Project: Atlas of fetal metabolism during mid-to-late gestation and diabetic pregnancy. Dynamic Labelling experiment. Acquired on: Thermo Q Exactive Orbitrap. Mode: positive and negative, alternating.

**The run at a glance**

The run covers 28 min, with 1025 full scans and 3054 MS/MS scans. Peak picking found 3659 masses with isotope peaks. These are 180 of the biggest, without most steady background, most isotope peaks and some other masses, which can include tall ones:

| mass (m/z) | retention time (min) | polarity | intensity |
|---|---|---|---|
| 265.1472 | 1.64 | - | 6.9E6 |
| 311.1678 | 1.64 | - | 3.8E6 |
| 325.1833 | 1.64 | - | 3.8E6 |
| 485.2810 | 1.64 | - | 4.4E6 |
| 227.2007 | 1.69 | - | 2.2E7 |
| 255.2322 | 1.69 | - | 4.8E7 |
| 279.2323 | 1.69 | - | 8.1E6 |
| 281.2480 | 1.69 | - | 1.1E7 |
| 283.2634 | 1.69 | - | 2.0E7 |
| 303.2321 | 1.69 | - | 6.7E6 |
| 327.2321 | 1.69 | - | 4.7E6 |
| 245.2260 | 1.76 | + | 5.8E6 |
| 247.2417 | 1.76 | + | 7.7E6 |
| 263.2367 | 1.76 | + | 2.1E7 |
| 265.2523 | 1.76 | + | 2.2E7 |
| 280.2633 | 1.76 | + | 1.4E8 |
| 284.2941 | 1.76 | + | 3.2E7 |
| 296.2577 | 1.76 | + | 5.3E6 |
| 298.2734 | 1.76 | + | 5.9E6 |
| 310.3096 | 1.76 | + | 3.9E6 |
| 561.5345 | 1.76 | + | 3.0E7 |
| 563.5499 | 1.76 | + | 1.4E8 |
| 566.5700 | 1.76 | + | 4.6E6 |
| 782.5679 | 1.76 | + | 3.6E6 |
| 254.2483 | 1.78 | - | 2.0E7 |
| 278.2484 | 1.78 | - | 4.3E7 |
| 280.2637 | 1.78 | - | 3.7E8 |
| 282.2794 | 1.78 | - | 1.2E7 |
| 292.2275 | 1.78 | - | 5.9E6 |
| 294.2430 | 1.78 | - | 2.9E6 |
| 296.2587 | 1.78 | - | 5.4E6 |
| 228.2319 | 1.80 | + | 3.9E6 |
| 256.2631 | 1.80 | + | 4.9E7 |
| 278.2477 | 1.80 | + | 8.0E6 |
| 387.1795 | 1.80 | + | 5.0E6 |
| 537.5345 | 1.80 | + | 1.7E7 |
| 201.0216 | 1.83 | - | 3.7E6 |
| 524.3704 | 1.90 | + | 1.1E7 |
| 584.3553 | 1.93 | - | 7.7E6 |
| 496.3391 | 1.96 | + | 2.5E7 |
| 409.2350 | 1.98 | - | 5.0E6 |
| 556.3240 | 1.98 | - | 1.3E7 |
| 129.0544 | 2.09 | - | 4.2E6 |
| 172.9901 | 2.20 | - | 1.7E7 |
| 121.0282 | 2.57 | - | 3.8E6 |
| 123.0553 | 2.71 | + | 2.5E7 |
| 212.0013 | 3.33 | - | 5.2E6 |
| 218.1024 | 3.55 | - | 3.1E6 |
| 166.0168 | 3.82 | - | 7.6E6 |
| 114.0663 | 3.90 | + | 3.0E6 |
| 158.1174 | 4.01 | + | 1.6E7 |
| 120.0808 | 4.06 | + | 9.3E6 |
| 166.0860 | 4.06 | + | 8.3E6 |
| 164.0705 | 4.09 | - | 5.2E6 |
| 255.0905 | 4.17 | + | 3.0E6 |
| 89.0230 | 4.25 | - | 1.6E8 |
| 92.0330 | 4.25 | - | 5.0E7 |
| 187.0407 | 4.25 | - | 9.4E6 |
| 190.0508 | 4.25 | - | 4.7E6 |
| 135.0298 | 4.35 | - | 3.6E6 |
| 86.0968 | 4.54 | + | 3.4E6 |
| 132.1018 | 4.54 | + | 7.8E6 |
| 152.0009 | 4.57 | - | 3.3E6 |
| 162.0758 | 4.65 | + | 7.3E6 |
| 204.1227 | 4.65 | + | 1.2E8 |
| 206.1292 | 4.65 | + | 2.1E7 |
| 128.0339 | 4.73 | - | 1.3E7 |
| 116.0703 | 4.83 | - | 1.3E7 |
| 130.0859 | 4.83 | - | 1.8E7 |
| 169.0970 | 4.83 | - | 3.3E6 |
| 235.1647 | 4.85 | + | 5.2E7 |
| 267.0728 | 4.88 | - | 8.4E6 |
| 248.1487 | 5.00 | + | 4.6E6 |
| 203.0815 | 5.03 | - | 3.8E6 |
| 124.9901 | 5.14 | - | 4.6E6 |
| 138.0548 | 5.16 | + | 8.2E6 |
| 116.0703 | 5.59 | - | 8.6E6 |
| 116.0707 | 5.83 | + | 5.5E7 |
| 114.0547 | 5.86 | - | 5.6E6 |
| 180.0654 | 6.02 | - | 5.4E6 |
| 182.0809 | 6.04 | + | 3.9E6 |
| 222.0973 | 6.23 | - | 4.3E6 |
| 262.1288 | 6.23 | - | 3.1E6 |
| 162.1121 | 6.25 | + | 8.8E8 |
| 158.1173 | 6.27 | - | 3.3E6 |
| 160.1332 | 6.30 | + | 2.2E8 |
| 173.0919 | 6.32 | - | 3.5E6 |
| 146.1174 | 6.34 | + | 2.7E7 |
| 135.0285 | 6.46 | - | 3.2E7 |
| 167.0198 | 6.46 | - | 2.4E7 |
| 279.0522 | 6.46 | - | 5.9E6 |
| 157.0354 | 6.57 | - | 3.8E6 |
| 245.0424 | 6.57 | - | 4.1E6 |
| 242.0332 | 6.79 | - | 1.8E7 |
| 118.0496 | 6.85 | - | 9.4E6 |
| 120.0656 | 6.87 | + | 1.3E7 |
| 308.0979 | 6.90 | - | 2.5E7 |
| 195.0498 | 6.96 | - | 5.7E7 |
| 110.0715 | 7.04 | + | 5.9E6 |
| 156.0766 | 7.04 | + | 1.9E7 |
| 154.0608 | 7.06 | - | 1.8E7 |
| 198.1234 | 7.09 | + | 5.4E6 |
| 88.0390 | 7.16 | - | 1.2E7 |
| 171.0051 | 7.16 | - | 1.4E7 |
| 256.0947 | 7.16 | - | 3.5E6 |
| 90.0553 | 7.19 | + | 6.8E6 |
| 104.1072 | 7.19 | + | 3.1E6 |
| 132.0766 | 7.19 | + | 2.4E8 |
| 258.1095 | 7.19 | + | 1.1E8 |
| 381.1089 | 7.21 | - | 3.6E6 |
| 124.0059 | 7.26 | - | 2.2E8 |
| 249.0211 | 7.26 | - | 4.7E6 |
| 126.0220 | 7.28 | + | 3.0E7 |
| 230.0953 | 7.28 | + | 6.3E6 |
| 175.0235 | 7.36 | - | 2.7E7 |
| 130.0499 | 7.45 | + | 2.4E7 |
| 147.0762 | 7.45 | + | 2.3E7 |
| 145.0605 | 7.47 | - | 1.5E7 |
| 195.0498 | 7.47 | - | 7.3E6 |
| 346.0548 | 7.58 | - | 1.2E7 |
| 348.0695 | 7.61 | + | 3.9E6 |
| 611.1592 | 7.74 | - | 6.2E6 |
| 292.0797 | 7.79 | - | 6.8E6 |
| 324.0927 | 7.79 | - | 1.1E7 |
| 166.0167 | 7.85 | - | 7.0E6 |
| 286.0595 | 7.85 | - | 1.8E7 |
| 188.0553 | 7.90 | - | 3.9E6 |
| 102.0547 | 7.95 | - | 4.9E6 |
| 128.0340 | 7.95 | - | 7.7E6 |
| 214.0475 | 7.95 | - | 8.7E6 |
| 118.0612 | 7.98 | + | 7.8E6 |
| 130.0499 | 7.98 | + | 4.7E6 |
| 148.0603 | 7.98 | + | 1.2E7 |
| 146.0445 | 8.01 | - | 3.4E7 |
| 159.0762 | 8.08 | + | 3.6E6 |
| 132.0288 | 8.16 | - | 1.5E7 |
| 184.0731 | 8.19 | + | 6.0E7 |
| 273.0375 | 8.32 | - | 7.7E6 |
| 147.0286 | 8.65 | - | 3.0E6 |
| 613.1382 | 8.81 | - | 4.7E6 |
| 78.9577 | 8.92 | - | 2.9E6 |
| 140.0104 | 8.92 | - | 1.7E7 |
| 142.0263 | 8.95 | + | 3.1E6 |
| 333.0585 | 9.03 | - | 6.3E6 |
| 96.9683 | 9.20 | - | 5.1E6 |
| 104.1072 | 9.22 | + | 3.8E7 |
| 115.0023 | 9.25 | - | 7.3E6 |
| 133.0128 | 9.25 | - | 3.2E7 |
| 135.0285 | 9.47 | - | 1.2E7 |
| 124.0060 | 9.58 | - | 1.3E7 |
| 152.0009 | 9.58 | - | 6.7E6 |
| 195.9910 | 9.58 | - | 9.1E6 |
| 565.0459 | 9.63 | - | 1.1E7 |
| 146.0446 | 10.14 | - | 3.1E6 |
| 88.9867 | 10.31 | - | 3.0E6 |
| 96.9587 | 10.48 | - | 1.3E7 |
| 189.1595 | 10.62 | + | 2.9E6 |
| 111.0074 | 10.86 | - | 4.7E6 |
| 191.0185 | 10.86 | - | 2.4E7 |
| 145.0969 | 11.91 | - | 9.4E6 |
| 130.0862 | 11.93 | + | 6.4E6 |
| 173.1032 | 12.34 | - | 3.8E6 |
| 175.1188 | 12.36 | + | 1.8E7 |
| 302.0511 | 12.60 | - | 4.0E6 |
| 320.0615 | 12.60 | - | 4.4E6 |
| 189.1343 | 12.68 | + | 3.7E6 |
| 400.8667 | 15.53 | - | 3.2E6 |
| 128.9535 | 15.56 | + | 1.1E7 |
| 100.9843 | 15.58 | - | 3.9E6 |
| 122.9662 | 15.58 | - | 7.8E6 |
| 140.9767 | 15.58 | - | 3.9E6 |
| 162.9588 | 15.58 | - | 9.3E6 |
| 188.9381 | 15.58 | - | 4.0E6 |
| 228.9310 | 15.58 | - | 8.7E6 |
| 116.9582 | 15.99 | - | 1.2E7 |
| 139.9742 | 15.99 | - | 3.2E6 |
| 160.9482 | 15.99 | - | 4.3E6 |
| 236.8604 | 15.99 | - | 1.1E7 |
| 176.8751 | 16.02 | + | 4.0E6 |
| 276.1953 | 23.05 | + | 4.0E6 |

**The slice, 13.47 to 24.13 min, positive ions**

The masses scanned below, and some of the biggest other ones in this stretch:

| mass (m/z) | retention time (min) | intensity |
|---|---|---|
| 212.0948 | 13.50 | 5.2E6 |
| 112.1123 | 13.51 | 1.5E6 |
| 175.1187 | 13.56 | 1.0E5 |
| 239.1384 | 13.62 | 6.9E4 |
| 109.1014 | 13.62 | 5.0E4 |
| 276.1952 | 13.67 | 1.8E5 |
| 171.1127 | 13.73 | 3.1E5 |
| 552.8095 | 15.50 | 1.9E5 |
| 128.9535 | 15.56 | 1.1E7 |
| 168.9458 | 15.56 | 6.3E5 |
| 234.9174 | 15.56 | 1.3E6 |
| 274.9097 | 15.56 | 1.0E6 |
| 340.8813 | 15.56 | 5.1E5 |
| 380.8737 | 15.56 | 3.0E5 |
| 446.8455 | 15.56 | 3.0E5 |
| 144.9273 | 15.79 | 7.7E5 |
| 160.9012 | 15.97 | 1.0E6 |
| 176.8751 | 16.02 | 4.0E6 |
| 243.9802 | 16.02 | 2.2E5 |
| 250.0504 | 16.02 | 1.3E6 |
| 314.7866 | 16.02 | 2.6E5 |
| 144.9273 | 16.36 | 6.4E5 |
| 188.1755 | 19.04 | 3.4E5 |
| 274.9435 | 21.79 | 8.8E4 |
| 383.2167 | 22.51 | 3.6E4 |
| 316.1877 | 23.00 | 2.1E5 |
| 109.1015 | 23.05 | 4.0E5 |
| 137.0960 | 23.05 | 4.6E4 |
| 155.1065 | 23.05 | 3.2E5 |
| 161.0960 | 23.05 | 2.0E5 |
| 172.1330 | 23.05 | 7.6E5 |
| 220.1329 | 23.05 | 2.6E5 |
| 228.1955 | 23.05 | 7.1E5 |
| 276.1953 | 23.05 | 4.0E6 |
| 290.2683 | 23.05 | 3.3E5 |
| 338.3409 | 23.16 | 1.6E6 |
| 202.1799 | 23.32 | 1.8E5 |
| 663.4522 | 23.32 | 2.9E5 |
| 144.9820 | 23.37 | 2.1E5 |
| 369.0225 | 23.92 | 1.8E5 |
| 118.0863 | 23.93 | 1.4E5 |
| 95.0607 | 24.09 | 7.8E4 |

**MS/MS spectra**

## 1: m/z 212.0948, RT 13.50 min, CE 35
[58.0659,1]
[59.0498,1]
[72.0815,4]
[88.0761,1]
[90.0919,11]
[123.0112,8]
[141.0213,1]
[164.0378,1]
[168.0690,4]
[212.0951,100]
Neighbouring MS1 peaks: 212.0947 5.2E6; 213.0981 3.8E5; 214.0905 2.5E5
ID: Ion formula C7H18NO4S+; adduct and structure open. Estimated probability 1.00.
Peak assignments:
m/z 58.0659 C3H8N+
m/z 59.0498 C3H7O+
m/z 72.0815 C4H10N+
m/z 88.0761 C4H10NO+
m/z 90.0919 C4H12NO+
m/z 123.0112 C3H7O3S+ loss of C4H11NO
m/z 141.0213 C3H9O4S+ loss of C4H9N
m/z 164.0378 C5H10NO3S+
m/z 168.0690 C5H14NO3S+ loss of C2H4O
m/z 212.0951 C7H18NO4S+ (precursor)

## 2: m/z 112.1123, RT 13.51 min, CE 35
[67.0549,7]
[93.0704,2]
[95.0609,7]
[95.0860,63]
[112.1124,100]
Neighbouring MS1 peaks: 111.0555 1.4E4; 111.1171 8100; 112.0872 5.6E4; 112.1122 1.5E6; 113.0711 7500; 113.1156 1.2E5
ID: Ion formula C7H14N+; adduct and structure open. Estimated probability 1.00.
Peak assignments:
m/z 67.0549 C5H7+ loss of C2H7N
m/z 95.0860 C7H11+ loss of NH3
m/z 112.1124 C7H14N+ (precursor)

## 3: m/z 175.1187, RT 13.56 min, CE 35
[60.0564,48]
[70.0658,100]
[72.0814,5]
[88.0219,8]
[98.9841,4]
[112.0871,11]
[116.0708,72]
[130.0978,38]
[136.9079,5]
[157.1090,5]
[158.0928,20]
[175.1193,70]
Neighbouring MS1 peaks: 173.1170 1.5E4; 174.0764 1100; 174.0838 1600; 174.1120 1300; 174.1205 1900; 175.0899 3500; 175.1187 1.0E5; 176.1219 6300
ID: [M+H]+, C6H14N4O2, N=C(N)NCCCC(N)C(=O)O, Arginine [level 2].
Peak assignments:
m/z 70.0658 C4H8N+
m/z 72.0814 C4H10N+
m/z 112.0871 C5H10N3+ loss of CH5NO2
m/z 116.0708 C5H10NO2+ loss of CH5N3
m/z 130.0978 C5H12N3O+ loss of CH3NO
m/z 157.1090 C6H13N4O+ loss of H2O
m/z 158.0928 C6H12N3O2+ loss of NH3
m/z 175.1193 C6H15N4O2+ (precursor)

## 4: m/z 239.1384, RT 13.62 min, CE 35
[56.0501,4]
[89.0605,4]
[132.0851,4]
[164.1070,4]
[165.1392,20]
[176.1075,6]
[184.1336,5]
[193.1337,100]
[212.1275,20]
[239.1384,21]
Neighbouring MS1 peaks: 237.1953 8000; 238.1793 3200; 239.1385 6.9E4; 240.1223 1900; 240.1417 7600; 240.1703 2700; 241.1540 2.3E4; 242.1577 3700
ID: Ion formula C12H19N2O3+; adduct and structure open. Estimated probability 0.98.
Peak assignments:
m/z 56.0501 C3H6N+
m/z 165.1392 C10H17N2+ loss of C2H2O3
m/z 176.1075 C11H14NO+ loss of CH5NO2
m/z 184.1336 C10H18NO2+ loss of C2HNO
m/z 193.1337 C11H17N2O+ loss of CH2O2
m/z 212.1275 C11H18NO3+ loss of HCN
m/z 239.1384 C12H19N2O3+ (precursor)
Ranked candidates for C12H18N2O3 [M+H]+:
4% O=C(O)C1C2CNCC(C2)C2CCCC(=O)N21
4% 2-amino-6-(2-formyl-5-methylpyrrol-1-yl)hexanoic acid, Cc1ccc(C=O)n1CCCCC(N)C(=O)O (in silico)
3% O=C(O)C1CC2(CN1)CC1(CCCC1)NC2=O
89% not listed

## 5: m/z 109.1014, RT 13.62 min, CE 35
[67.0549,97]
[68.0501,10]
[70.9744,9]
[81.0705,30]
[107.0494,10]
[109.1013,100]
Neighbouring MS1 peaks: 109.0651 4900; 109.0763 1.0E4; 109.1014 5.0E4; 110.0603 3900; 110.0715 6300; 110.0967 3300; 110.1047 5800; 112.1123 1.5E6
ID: Ion formula C8H13+; adduct and structure open. Estimated probability 0.98.
Peak assignments:
m/z 67.0549 C5H7+ loss of C3H6
m/z 81.0705 C6H9+ loss of C2H4
m/z 109.1013 C8H13+ (precursor)

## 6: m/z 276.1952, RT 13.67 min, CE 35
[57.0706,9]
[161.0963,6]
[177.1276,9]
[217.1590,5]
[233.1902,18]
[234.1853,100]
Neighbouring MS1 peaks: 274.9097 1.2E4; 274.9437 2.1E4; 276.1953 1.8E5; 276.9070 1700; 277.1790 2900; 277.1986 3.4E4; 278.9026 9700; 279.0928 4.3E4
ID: Ion formula C17H26NO2+; adduct and structure open. Estimated probability 0.93.
Peak assignments:
m/z 57.0706 C4H9+
m/z 161.0963 C11H13O+
m/z 177.1276 C12H17O+ loss of C5H9NO
m/z 217.1590 C15H21O+ loss of C2H5NO
m/z 233.1902 C16H25O+ loss of HNCO
m/z 234.1853 C15H24NO+ loss of C2H2O
Ranked candidates for C17H25NO2 [M+H]+:
10% CC(C)(C)c1cc(C2CC(=O)N2)cc(C(C)(C)C)c1O (in silico)
3% 3-(3,5-ditert-butyl-2-hydroxyphenyl)prop-2-enamide, CC(C)(C)c1cc(C=CC(N)=O)c(O)c(C(C)(C)C)c1
87% not listed

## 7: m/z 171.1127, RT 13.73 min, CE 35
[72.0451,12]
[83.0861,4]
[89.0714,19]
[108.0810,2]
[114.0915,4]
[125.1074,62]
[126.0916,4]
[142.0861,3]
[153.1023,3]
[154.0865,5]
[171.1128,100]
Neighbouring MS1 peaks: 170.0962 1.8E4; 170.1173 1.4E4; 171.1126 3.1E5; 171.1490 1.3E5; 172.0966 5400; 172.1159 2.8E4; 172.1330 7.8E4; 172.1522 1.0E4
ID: Ion formula C8H15N2O2+; adduct and structure open. Estimated probability 0.99.
Peak assignments:
m/z 72.0451 C3H6NO+ loss of C5H9NO
m/z 83.0861 C6H11+ loss of C2H4N2O2
m/z 89.0714 C3H9N2O+ loss of C5H6O
m/z 114.0915 C6H12NO+ loss of C2H3NO
m/z 125.1074 C7H13N2+ loss of CH2O2
m/z 126.0916 C7H12NO+ loss of CH3NO
m/z 142.0861 C7H12NO2+ loss of CH3N
m/z 153.1023 C8H13N2O+ loss of H2O
m/z 154.0865 C8H12NO2+ loss of NH3
m/z 171.1128 C8H15N2O2+ (precursor)

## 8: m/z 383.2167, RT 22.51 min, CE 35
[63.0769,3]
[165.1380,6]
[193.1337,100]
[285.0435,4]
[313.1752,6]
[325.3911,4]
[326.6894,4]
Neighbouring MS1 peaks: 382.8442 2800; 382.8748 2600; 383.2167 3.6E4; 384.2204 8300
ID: Candidate ion formulas, none certain: C19H31N2O6+, score 0.47. Small ions: 165.1380 C10H17N2+.

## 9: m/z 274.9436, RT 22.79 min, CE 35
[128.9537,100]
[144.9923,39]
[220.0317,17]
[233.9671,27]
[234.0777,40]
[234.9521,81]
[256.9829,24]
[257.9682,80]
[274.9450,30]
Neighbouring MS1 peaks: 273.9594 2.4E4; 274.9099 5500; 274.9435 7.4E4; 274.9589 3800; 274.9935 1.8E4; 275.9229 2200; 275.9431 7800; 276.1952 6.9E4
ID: Likely inorganic or metal-containing ion. Estimated probability 0.80.

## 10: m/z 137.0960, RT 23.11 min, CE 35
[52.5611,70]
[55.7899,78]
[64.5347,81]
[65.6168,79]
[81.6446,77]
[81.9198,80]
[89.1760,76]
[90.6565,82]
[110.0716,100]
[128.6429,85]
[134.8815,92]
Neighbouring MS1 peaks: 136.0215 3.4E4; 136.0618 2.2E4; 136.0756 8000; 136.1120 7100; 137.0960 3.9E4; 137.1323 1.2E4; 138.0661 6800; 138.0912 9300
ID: Ion formula probably C9H13O+. Some main peaks are unassigned, so the spectrum may be mixed.

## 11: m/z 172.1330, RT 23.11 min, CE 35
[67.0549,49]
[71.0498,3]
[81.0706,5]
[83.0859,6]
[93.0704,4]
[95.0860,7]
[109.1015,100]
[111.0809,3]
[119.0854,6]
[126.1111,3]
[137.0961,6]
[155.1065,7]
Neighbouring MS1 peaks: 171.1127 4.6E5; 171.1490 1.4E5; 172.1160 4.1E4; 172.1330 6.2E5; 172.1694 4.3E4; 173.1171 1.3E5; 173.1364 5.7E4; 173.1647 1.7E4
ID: Ion formula C9H18NO2+; adduct and structure open. Estimated probability 1.00.
Peak assignments:
m/z 67.0549 C5H7+
m/z 81.0706 C6H9+ loss of C3H9NO2
m/z 83.0859 C6H11+ loss of C3H7NO2
m/z 95.0860 C7H11+ loss of C2H7NO2
m/z 109.1015 C8H13+ loss of CH5NO2
m/z 119.0854 C9H11+ loss of 2 H2O + NH3
m/z 137.0961 C9H13O+ loss of H2O + NH3
m/z 155.1065 C9H15O2+ loss of NH3

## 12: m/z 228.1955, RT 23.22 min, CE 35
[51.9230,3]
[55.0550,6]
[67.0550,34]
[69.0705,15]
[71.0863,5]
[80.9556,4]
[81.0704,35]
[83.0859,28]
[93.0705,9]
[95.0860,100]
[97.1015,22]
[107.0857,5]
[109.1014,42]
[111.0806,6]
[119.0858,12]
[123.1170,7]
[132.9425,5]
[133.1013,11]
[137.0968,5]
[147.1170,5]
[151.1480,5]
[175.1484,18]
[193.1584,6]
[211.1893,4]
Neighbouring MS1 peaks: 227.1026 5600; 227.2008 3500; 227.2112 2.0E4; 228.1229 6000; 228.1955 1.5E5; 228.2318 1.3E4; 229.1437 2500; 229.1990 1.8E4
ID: Ion formula C13H26NO2+; adduct and structure open. Estimated probability 1.00.
Peak assignments:
m/z 55.0550 C4H7+
m/z 67.0550 C5H7+
m/z 69.0705 C5H9+
m/z 71.0863 C5H11+
m/z 81.0704 C6H9+
m/z 83.0859 C6H11+
m/z 93.0705 C7H9+
m/z 95.0860 C7H11+
m/z 97.1015 C7H13+
m/z 107.0857 C8H11+
m/z 109.1014 C8H13+
m/z 111.0806 C7H11O+
m/z 119.0858 C9H11+
m/z 123.1170 C9H15+
m/z 133.1013 C10H13+
m/z 147.1170 C11H15+
m/z 151.1480 C11H19+ loss of C2H7NO2
m/z 175.1484 C13H19+ loss of 2 H2O + NH3
m/z 193.1584 C13H21O+ loss of H2O + NH3

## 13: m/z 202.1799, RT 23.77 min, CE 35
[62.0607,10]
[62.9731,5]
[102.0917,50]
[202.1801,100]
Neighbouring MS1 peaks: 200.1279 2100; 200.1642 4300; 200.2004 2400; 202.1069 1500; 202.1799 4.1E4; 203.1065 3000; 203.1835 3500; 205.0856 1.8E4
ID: Ion formula C11H24NO2+; adduct and structure open. Estimated probability 0.98.
Peak assignments:
m/z 62.0607 C2H8NO+
m/z 102.0917 C5H12NO+
m/z 202.1801 C11H24NO2+ (precursor)
Ranked candidates for C11H23NO2 [M+H]+:
24% 4-Hydroxy-1-(2-hydroxyethyl)-2,2,6,6-tetramethylpiperidine, CC1(C)CC(O)CC(C)(C)N1CCO
76% not listed

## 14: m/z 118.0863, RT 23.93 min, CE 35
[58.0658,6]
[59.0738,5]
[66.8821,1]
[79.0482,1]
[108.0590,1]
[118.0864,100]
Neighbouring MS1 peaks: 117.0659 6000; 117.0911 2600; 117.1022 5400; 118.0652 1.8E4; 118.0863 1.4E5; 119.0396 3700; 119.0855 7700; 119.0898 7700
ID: Ion formula C5H12NO2+; adduct and structure open. Estimated probability 1.00.
Peak assignments:
m/z 58.0658 C3H8N+ loss of C2H4O2
m/z 118.0864 C5H12NO2+ (precursor)

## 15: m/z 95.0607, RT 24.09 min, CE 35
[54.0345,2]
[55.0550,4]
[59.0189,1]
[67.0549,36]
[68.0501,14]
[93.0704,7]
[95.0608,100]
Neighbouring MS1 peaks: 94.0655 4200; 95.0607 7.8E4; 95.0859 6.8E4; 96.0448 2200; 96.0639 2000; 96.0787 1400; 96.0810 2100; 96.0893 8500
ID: Ion C5H7N2+, likely [M+H]+ of C5H6N2; structure open.

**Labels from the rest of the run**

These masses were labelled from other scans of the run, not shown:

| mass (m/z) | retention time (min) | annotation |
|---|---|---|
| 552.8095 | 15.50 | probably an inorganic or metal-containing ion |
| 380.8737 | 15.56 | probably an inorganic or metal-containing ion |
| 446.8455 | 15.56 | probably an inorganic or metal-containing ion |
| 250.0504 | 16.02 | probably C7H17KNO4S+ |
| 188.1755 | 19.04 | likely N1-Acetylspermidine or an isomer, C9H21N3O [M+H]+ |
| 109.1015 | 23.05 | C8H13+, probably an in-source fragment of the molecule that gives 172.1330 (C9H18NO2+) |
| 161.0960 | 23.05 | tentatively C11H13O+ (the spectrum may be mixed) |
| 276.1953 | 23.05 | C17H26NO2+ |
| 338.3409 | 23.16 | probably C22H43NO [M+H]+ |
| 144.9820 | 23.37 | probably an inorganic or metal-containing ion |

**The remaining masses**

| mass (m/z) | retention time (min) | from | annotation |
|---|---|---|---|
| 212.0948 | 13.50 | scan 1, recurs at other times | C7H18NO4S+ (perhaps background, or a peak's tail) |
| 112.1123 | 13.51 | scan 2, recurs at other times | C7H14N+ (perhaps background, or a peak's tail) |
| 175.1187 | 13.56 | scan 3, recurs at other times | putatively Arginine, C6H14N4O2 [M+H]+ (perhaps background, or a peak's tail) |
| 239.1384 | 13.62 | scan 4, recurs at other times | C12H19N2O3+ (perhaps background, or a peak's tail) |
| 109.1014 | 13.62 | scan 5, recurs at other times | C8H13+ (perhaps background, or a peak's tail) |
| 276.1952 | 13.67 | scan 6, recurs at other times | C17H26NO2+ (perhaps background, or a peak's tail) |
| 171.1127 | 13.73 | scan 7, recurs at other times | C8H15N2O2+ (perhaps background, or a peak's tail) |
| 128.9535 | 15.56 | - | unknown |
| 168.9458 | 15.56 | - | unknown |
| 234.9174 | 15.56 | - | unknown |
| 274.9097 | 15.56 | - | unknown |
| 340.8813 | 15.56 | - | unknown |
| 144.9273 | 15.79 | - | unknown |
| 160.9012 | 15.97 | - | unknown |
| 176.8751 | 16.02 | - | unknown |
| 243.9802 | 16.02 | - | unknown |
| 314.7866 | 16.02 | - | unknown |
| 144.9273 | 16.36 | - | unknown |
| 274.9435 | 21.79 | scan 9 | probably an inorganic or metal-containing ion |
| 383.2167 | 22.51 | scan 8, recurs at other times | unknown (perhaps background, or a peak's tail) |
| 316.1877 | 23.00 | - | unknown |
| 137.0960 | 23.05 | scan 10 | tentatively C9H13O+ (the spectrum may be mixed) |
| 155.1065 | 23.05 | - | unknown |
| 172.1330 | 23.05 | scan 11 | C9H18NO2+ |
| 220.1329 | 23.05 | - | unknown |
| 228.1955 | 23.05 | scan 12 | C13H26NO2+ |
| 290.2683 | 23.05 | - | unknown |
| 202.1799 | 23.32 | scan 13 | C11H24NO2+ |
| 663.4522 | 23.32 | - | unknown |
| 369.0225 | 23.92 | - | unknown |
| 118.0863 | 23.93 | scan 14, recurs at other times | C5H12NO2+ (perhaps background, or a peak's tail) |
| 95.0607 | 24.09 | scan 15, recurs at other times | probably C5H6N2 [M+H]+ (perhaps background, or a peak's tail) |